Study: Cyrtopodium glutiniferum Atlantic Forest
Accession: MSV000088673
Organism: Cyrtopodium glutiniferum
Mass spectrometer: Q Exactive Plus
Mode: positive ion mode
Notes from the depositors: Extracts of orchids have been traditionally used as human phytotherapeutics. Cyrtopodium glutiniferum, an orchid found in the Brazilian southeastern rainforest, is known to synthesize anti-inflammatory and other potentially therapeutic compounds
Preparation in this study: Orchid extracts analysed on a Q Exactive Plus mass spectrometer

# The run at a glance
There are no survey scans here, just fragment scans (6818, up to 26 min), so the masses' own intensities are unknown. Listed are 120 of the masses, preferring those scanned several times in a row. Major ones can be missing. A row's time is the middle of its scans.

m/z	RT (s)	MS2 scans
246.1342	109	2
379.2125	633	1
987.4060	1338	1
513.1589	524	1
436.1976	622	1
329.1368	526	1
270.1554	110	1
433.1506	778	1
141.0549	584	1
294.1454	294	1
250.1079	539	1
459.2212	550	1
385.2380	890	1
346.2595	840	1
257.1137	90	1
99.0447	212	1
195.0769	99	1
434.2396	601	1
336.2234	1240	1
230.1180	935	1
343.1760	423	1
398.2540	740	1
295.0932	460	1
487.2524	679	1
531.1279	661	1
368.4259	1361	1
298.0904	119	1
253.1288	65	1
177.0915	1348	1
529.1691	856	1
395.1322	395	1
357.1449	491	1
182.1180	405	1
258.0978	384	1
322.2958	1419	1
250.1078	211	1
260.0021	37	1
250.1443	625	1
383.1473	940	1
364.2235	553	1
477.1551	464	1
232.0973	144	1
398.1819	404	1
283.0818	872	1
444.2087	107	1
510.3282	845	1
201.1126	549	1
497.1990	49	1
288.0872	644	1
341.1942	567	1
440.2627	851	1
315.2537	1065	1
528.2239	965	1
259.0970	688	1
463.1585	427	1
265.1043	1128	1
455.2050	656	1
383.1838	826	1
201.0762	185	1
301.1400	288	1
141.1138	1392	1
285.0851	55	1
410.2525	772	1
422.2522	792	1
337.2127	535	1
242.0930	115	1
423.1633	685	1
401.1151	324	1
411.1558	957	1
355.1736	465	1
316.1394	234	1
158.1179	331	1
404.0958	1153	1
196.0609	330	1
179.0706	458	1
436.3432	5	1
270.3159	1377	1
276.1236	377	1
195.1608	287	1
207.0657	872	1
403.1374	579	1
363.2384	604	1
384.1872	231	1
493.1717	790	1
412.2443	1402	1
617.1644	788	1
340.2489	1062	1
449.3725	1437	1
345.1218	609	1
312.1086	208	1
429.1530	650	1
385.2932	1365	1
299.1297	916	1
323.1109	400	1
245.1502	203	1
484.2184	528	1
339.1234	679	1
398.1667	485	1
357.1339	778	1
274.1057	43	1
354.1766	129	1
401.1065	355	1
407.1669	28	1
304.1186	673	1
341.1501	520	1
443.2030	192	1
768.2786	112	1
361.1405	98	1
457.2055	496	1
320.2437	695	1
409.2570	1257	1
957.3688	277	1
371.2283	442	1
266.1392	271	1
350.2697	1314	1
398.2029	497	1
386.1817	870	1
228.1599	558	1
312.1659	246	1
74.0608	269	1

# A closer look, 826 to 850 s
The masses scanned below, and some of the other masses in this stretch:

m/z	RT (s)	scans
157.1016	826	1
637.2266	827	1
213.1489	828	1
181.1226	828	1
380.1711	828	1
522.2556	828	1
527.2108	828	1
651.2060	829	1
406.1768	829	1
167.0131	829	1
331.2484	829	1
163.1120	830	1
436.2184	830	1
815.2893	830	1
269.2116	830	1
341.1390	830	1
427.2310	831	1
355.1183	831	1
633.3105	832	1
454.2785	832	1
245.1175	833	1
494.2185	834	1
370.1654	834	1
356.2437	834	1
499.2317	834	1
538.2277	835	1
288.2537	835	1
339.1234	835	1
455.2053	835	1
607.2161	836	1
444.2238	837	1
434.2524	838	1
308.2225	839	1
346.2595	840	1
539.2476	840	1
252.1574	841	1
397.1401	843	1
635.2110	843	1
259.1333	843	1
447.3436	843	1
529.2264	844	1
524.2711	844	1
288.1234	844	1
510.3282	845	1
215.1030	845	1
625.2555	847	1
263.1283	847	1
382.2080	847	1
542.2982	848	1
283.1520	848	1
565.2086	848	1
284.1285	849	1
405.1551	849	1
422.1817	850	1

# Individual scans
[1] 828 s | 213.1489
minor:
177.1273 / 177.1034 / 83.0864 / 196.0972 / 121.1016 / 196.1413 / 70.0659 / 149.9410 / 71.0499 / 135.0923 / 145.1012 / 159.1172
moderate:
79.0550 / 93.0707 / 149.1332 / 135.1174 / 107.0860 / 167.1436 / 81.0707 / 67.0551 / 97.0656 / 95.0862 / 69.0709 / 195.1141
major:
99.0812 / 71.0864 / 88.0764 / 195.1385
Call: Losses from the precursor: H2O to 195.1385, 2 H2O to 177.1273, CH2O2 to 167.1436, CH2O2 + H2O to 149.1332. Fragments with one fitting formula: 167.1436 C11H19O+, 149.1332 C11H17+, 135.1174 C10H15+, 121.1016 C9H13+, 107.0860 C8H11+, 99.0812 C6H11O+, 97.0656 C6H9O+, 95.0862 C7H11+, 93.0707 C7H9+, 83.0864 C6H11+, 81.0707 C6H9+, 79.0550 C6H7+, 71.0864 C5H11+, 71.0499 C4H7O+.

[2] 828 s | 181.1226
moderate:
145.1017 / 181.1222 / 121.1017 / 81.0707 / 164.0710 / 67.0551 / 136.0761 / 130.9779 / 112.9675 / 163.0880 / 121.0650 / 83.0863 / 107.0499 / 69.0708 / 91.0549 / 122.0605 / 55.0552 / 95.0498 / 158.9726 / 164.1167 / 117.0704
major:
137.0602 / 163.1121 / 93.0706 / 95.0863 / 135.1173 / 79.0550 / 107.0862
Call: Ion C11H17O2+, likely [M+H]+ of C11H16O2; structure open.
Assigned peaks: 181.1222 precursor; 163.1121 C11H15O+ loss of H2O; 145.1017 C11H13+ loss of 2 H2O; 137.0602 C8H9O2+ loss of C3H8; 135.1173 C10H15+ loss of CH2O2; 121.1017 C9H13+ loss of C2H4O2; 121.0650 C8H9O+ loss of C3H8O; 117.0704 C9H9+; 107.0862 C8H11+ loss of C3H6O2; 107.0499 C7H7O+ loss of C4H10O; 95.0863 C7H11+ loss of C4H6O2; 95.0498 C6H7O+ loss of C5H10O; 93.0706 C7H9+ loss of C4H8O2; 91.0549 C7H7+ loss of C4H10O2; 83.0863 C6H11+ loss of C5H6O2; 81.0707 C6H9+; 79.0550 C6H7+; 69.0708 C5H9+; 67.0551 C5H7+; 55.0552 C4H7+

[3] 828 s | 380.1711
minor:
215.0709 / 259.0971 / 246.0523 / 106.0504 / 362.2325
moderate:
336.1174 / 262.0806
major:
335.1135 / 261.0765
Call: Losses from the precursor: C2H7N to 335.1135. Tentative formulas, best first: C19H26NO7+ 0.56. Assuming C19H26NO7+: assigned ions: 335.1135 C17H19O7+, 261.0765 C14H13O5+, 259.0971 C15H15O4+, 215.0709 C13H11O3+.

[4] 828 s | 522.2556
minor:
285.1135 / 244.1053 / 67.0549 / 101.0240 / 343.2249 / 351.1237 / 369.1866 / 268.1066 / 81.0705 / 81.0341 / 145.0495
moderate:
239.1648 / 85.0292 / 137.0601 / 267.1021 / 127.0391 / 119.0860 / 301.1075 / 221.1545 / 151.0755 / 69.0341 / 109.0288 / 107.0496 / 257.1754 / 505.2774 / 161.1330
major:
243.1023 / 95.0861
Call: Ion C23H40NO12+, likely [M+NH4]+ of C23H36O12; structure open.
Assigned peaks: 285.1135 C17H17O4+; 267.1021 C17H15O3+; 257.1754 C14H25O4+; 243.1023 C15H15O3+; 239.1648 C14H23O3+; 221.1545 C14H21O2+; 161.1330 C12H17+; 151.0755 C9H11O2+; 145.0495 C6H9O4+; 137.0601 C8H9O2+; 127.0391 C6H7O3+; 119.0860 C9H11+; 109.0288 C6H5O2+; 107.0496 C7H7O+; 101.0240 C4H5O3+; 95.0861 C7H11+; 85.0292 C4H5O2+; 81.0705 C6H9+; 81.0341 C5H5O+; 69.0341 C4H5O+; 67.0549 C5H7+

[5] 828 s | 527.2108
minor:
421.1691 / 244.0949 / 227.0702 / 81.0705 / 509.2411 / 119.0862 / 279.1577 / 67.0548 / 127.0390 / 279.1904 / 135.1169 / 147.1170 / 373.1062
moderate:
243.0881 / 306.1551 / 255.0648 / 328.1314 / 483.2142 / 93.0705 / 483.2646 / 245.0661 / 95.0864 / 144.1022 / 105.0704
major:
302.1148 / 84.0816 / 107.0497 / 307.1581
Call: Comes out with scan 4, and the two masses fit one molecule, C23H36O12, as [M+NH4]+ there and [M+Na]+ here. From this scan alone: Fragments with one fitting formula: 119.0862 C9H11+, 107.0497 C7H7O+, 105.0704 C8H9+, 95.0864 C7H11+, 93.0705 C7H9+, 84.0816 C5H10N+, 81.0705 C6H9+, 67.0548 C5H7+. Possible markers: 84.0816 (lysine or pipecolate immonium).

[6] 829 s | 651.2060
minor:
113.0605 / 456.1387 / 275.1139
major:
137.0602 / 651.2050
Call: Best ion formula, uncertain: C32H36NaO13+.
Assigned peaks: 651.2050 precursor; 275.1139 C12H19O7+; 137.0602 C8H9O2+; 113.0605 C6H9O2+

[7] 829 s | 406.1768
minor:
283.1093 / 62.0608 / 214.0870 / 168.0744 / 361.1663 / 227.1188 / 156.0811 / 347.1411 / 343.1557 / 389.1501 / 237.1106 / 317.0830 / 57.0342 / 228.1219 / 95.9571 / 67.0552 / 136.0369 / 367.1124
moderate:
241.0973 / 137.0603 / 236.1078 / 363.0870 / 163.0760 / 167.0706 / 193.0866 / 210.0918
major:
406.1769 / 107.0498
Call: Ion C23H24N3O4+, likely [M+H]+ of C23H23N3O4; structure open.
Assigned peaks: 406.1769 precursor; 347.1411 C21H19N2O3+ loss of C2H5NO; 317.0830 C20H13O4+ loss of C3H11N3; 283.1093 C16H15N2O3+; 236.1078 C16H14NO+; 227.1188 C14H15N2O+; 214.0870 C13H12NO2+; 210.0918 C14H12NO+; 193.0866 C11H13O3+; 167.0706 C9H11O3+; 163.0760 C10H11O2+; 156.0811 C11H10N+; 137.0603 C8H9O2+; 107.0498 C7H7O+; 67.0552 C5H7+; 62.0608 C2H8NO+; 57.0342 C3H5O+

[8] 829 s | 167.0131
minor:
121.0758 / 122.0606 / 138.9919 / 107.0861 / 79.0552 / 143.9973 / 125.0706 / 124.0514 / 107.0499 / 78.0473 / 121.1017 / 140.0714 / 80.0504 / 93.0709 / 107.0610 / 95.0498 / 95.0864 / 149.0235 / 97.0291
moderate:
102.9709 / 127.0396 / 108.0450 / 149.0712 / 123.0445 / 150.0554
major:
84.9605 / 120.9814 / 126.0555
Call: Likely calcium adduct ion: CaC5H7N2O2+.

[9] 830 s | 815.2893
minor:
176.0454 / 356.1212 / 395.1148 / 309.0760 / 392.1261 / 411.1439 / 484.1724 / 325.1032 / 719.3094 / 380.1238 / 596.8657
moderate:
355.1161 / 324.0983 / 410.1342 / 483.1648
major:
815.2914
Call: Best ion formula, uncertain: C42H48NaO15+.
Assigned peaks: 815.2914 precursor; 484.1724 C24H29NaO9+•; 483.1648 C24H28NaO9+; 411.1439 C21H24NaO7+; 395.1148 C22H19O7+; 392.1261 C21H21NaO6+•; 355.1161 C18H20NaO6+; 324.0983 C17H17NaO5+•; 309.0760 C16H14NaO5+; 176.0454 C8H9NaO3+•

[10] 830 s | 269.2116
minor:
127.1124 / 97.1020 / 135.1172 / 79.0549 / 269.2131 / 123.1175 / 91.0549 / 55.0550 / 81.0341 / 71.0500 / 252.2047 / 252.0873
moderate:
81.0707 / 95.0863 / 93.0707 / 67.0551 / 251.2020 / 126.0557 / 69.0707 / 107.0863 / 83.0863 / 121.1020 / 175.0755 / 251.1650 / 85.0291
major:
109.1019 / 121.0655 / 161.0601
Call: Best ion formula, uncertain: C16H29O3+.
Assigned peaks: 269.2131 precursor; 251.2020 C16H27O2+ loss of H2O; 135.1172 C10H15+; 127.1124 C8H15O+; 123.1175 C9H15+; 121.1020 C9H13+; 121.0655 C8H9O+; 109.1019 C8H13+; 107.0863 C8H11+; 97.1020 C7H13+; 95.0863 C7H11+; 93.0707 C7H9+; 91.0549 C7H7+; 85.0291 C4H5O2+; 83.0863 C6H11+; 81.0707 C6H9+; 81.0341 C5H5O+; 79.0549 C6H7+; 71.0500 C4H7O+; 69.0707 C5H9+; 67.0551 C5H7+; 55.0550 C4H7+

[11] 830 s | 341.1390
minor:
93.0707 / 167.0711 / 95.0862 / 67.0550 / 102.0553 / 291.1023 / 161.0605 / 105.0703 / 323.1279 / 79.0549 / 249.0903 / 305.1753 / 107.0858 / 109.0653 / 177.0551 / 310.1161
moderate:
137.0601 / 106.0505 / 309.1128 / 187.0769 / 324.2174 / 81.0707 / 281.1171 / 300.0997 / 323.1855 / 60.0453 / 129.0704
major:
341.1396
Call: Best ion formula, uncertain: C20H21O5+.
Assigned peaks: 341.1396 precursor; 291.1023 C19H15O3+; 187.0769 C12H11O2+; 177.0551 C10H9O3+; 167.0711 C9H11O3+; 161.0605 C10H9O2+; 137.0601 C8H9O2+; 129.0704 C10H9+; 109.0653 C7H9O+; 107.0858 C8H11+; 105.0703 C8H9+; 95.0862 C7H11+; 93.0707 C7H9+; 81.0707 C6H9+; 79.0549 C6H7+; 67.0550 C5H7+

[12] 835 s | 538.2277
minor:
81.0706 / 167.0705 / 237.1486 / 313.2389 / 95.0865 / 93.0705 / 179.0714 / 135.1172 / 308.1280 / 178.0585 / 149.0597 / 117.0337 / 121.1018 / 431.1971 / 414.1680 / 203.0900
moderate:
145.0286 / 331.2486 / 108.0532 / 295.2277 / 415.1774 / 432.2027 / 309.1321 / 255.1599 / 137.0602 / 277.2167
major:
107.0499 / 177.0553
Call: Fragments with one fitting formula: 135.1172 C10H15+, 121.1018 C9H13+, 117.0337 C8H5O+, 107.0499 C7H7O+, 93.0705 C7H9+, 81.0706 C6H9+.

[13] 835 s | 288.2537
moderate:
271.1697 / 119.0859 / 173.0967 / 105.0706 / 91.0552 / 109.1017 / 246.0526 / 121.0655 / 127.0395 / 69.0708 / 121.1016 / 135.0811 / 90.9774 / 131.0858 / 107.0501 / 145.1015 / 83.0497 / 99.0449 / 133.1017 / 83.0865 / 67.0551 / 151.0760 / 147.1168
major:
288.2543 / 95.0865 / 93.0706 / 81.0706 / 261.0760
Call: Best ion formula, uncertain: C16H34NO3+.
Assigned peaks: 288.2543 precursor; 147.1168 C11H15+; 145.1015 C11H13+; 135.0811 C9H11O+; 133.1017 C10H13+; 131.0858 C10H11+; 121.1016 C9H13+; 121.0655 C8H9O+; 119.0859 C9H11+; 109.1017 C8H13+; 107.0501 C7H7O+; 105.0706 C8H9+; 99.0449 C5H7O2+; 95.0865 C7H11+; 93.0706 C7H9+; 91.0552 C7H7+; 83.0865 C6H11+; 83.0497 C5H7O+; 81.0706 C6H9+; 69.0708 C5H9+; 67.0551 C5H7+

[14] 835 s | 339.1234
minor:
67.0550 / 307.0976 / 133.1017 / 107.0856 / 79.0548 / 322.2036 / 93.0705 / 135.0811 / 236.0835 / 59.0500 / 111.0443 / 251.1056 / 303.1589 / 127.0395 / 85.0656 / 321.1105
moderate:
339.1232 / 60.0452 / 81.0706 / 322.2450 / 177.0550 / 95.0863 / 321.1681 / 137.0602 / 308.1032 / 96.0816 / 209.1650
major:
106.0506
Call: Composition C20H19O5+; not identified further. This ion alone may not settle the call.

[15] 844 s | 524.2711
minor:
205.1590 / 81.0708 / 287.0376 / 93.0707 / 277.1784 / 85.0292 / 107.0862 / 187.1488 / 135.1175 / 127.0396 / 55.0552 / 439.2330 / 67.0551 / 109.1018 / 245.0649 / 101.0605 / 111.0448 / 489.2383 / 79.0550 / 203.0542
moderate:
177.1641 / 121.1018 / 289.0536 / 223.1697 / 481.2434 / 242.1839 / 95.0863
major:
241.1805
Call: Ion C23H42NO12+, likely [M+NH4]+ of C23H38O12; structure open.
Assigned peaks: 241.1805 C14H25O3+; 223.1697 C14H23O2+; 205.1590 C14H21O+; 187.1488 C14H19+; 177.1641 C13H21+; 135.1175 C10H15+; 127.0396 C6H7O3+; 121.1018 C9H13+; 111.0448 C6H7O2+; 109.1018 C8H13+; 107.0862 C8H11+; 101.0605 C5H9O2+; 95.0863 C7H11+; 93.0707 C7H9+; 85.0292 C4H5O2+; 81.0708 C6H9+; 79.0550 C6H7+; 67.0551 C5H7+; 55.0552 C4H7+

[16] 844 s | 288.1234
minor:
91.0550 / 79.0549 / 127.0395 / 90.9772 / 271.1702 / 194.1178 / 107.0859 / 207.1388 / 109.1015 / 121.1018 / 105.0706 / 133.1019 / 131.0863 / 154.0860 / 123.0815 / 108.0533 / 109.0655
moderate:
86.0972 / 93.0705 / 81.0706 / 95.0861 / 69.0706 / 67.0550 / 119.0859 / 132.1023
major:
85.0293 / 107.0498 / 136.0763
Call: Composition C16H18NO4+; not identified further.
Assigned peaks: 136.0763 C8H10NO+; 133.1019 C10H13+; 131.0863 C10H11+; 127.0395 C6H7O3+; 123.0815 C8H11O+; 121.1018 C9H13+; 119.0859 C9H11+; 109.1015 C8H13+; 109.0655 C7H9O+; 107.0859 C8H11+; 107.0498 C7H7O+; 105.0706 C8H9+; 95.0861 C7H11+; 93.0705 C7H9+; 91.0550 C7H7+; 86.0972 C5H12N+; 85.0293 C4H5O2+; 81.0706 C6H9+; 79.0549 C6H7+; 69.0706 C5H9+; 67.0550 C5H7+

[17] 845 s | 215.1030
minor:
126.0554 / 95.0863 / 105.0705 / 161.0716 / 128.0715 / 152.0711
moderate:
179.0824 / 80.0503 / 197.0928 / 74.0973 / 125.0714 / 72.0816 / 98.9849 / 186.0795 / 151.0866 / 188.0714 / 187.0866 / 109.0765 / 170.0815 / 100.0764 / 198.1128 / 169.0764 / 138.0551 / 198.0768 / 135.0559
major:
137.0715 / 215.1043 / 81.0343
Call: Ion C9H15N2O4+, likely [M+H]+ of C9H14N2O4; structure open.
Candidates for C9H14N2O4 [M+H]+, with the chance of each: 1-(5-methylpyrazin-2-yl)butane-1,2,3,4-tetrol, Cc1cnc(C(O)C(O)C(O)CO)cn1, p=0.07; 1-(6-methylpyrazin-2-yl)butane-1,2,3,4-tetrol, Cc1cncc(C(O)C(O)C(O)CO)n1, p=0.07; none of these, p=0.86
Assigned peaks: 215.1043 precursor; 198.0768 C9H12NO4+ loss of NH3; 197.0928 C9H13N2O3+ loss of H2O; 179.0824 C9H11N2O2+ loss of 2 H2O; 170.0815 C8H12NO3+ loss of CH3NO; 161.0716 C9H9N2O+ loss of 3 H2O; 152.0711 C8H10NO2+ loss of CH5NO2; 151.0866 C8H11N2O+ loss of CH2O2 + H2O; 138.0551 C7H8NO2+ loss of C2H7NO2; 137.0715 C7H9N2O+ loss of C2H6O3; 135.0559 C7H7N2O+; 128.0715 C6H10NO2+ loss of C3H5NO2; 126.0554 C6H8NO2+ loss of C3H7NO2; 125.0714 C6H9N2O+ loss of C3H6O3; 109.0765 C6H9N2+; 105.0705 C8H9+; 100.0764 C5H10NO+; 95.0863 C7H11+; 81.0343 C5H5O+; 80.0503 C5H6N+; 74.0973 C4H12N+; 72.0816 C4H10N+

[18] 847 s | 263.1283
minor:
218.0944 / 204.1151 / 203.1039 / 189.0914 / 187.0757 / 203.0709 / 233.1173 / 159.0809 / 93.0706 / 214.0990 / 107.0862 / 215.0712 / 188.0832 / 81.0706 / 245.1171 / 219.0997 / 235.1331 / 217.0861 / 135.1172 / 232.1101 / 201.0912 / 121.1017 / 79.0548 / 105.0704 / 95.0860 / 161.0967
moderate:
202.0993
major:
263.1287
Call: Composition C15H19O4+; not identified further.
Assigned peaks: 263.1287 precursor; 232.1101 C14H16O3+•; 218.0944 C13H14O3+•; 217.0861 C13H13O3+ loss of C2H6O; 215.0712 C13H11O3+; 214.0990 C14H14O2+•; 204.1151 C13H16O2+•; 203.0709 C12H11O3+ loss of C3H8O; 202.0993 C13H14O2+•; 201.0912 C13H13O2+ loss of C2H6O2; 189.0914 C12H13O2+ loss of C3H6O2; 187.0757 C12H11O2+ loss of C3H8O2; 161.0967 C11H13O+; 159.0809 C11H11O+; 135.1172 C10H15+; 121.1017 C9H13+; 107.0862 C8H11+; 105.0704 C8H9+; 95.0860 C7H11+; 93.0706 C7H9+; 81.0706 C6H9+; 79.0548 C6H7+

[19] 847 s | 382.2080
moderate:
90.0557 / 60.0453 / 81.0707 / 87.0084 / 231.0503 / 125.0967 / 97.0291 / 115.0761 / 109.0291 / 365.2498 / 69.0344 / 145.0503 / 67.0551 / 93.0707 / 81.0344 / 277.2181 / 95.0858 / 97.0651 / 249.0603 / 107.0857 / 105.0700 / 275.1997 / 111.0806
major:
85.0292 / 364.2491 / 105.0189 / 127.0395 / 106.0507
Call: Composition C16H32NO9+; not identified further.
Assigned peaks: 145.0503 C6H9O4+; 127.0395 C6H7O3+; 125.0967 C8H13O+; 115.0761 C6H11O2+; 111.0806 C7H11O+; 109.0291 C6H5O2+; 107.0857 C8H11+; 105.0700 C8H9+; 105.0189 C3H5O4+; 97.0651 C6H9O+; 97.0291 C5H5O2+; 95.0858 C7H11+; 93.0707 C7H9+; 87.0084 C3H3O3+; 85.0292 C4H5O2+; 81.0707 C6H9+; 81.0344 C5H5O+; 69.0344 C4H5O+; 67.0551 C5H7+

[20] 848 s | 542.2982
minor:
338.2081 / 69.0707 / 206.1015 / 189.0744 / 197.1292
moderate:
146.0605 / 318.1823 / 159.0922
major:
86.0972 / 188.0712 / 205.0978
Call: Ion C28H40N5O6+, likely [M+H]+ of C28H39N5O6; structure open. Class: Polypeptides.
Assigned peaks: 318.1823 C17H24N3O3+; 205.0978 C11H13N2O2+; 197.1292 C10H17N2O2+; 188.0712 C11H10NO2+; 159.0922 C10H11N2+; 146.0605 C9H8NO+; 86.0972 C5H12N+; 69.0707 C5H9+

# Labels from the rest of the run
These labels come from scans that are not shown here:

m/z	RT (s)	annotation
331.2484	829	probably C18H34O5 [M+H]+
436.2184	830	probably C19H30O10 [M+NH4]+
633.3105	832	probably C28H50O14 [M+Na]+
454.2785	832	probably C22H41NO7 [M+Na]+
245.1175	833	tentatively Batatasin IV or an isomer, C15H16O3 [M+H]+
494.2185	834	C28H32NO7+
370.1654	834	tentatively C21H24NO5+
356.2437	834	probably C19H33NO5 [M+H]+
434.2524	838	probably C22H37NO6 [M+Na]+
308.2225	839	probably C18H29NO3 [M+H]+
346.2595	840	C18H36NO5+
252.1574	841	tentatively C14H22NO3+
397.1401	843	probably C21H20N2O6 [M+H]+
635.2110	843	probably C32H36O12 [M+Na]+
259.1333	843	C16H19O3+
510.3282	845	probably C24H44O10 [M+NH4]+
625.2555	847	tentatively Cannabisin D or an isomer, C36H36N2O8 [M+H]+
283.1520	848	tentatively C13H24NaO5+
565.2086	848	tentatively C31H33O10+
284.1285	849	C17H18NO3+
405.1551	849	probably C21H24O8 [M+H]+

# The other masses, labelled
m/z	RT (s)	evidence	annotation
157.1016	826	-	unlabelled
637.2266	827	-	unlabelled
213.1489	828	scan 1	unlabelled
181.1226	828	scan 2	probably C11H16O2 [M+H]+
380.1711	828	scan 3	unlabelled
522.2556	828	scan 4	probably C23H36O12 [M+NH4]+
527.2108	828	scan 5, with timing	probably [M+Na]+ of the molecule that gives 522.2556 (C23H36O12)
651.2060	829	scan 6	tentatively C32H36NaO13+
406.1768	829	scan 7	probably C23H23N3O4 [M+H]+
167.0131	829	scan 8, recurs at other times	probably a calcium adduct ion (perhaps background, or a peak's tail)
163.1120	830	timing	probably [M+H-H2O]+ of the molecule that gives 181.1226 (C11H16O2)
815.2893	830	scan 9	tentatively C42H48NaO15+
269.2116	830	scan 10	tentatively C16H29O3+
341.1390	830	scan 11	tentatively C20H21O5+
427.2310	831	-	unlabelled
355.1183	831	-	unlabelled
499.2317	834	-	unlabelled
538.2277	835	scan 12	unlabelled
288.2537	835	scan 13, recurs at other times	tentatively C16H34NO3+ (perhaps background, or a peak's tail)
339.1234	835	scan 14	probably C20H19O5+
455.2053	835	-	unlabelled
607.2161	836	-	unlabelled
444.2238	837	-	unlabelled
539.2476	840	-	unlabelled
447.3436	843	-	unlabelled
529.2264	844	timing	probably [M+Na]+ of the molecule that gives 524.2711 (C23H38O12)
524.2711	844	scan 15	probably C23H38O12 [M+NH4]+
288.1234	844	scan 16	C16H18NO4+
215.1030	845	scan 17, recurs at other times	probably C9H14N2O4 [M+H]+ (perhaps background, or a peak's tail)
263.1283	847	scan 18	C15H19O4+
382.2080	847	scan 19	C16H32NO9+
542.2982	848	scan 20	probably C28H39N5O6 [M+H]+
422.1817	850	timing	probably [M+NH4]+ of the molecule that gives 405.1551 (C21H24O8)

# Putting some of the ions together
- At 828 s, 2 masses probably come from one molecule, C11H16O2: 181.1226 [M+H]+ and 163.1120 [M+H-H2O]+.
- At 828 s, 2 masses probably come from one molecule, C23H36O12: 522.2556 [M+NH4]+ and 527.2108 [M+Na]+.
- At 844 s, 2 masses probably come from one molecule, C23H38O12: 524.2711 [M+NH4]+ and 529.2264 [M+Na]+.
- At 849 s, 2 masses probably come from one molecule, C21H24O8: 405.1551 [M+H]+ and 422.1817 [M+NH4]+.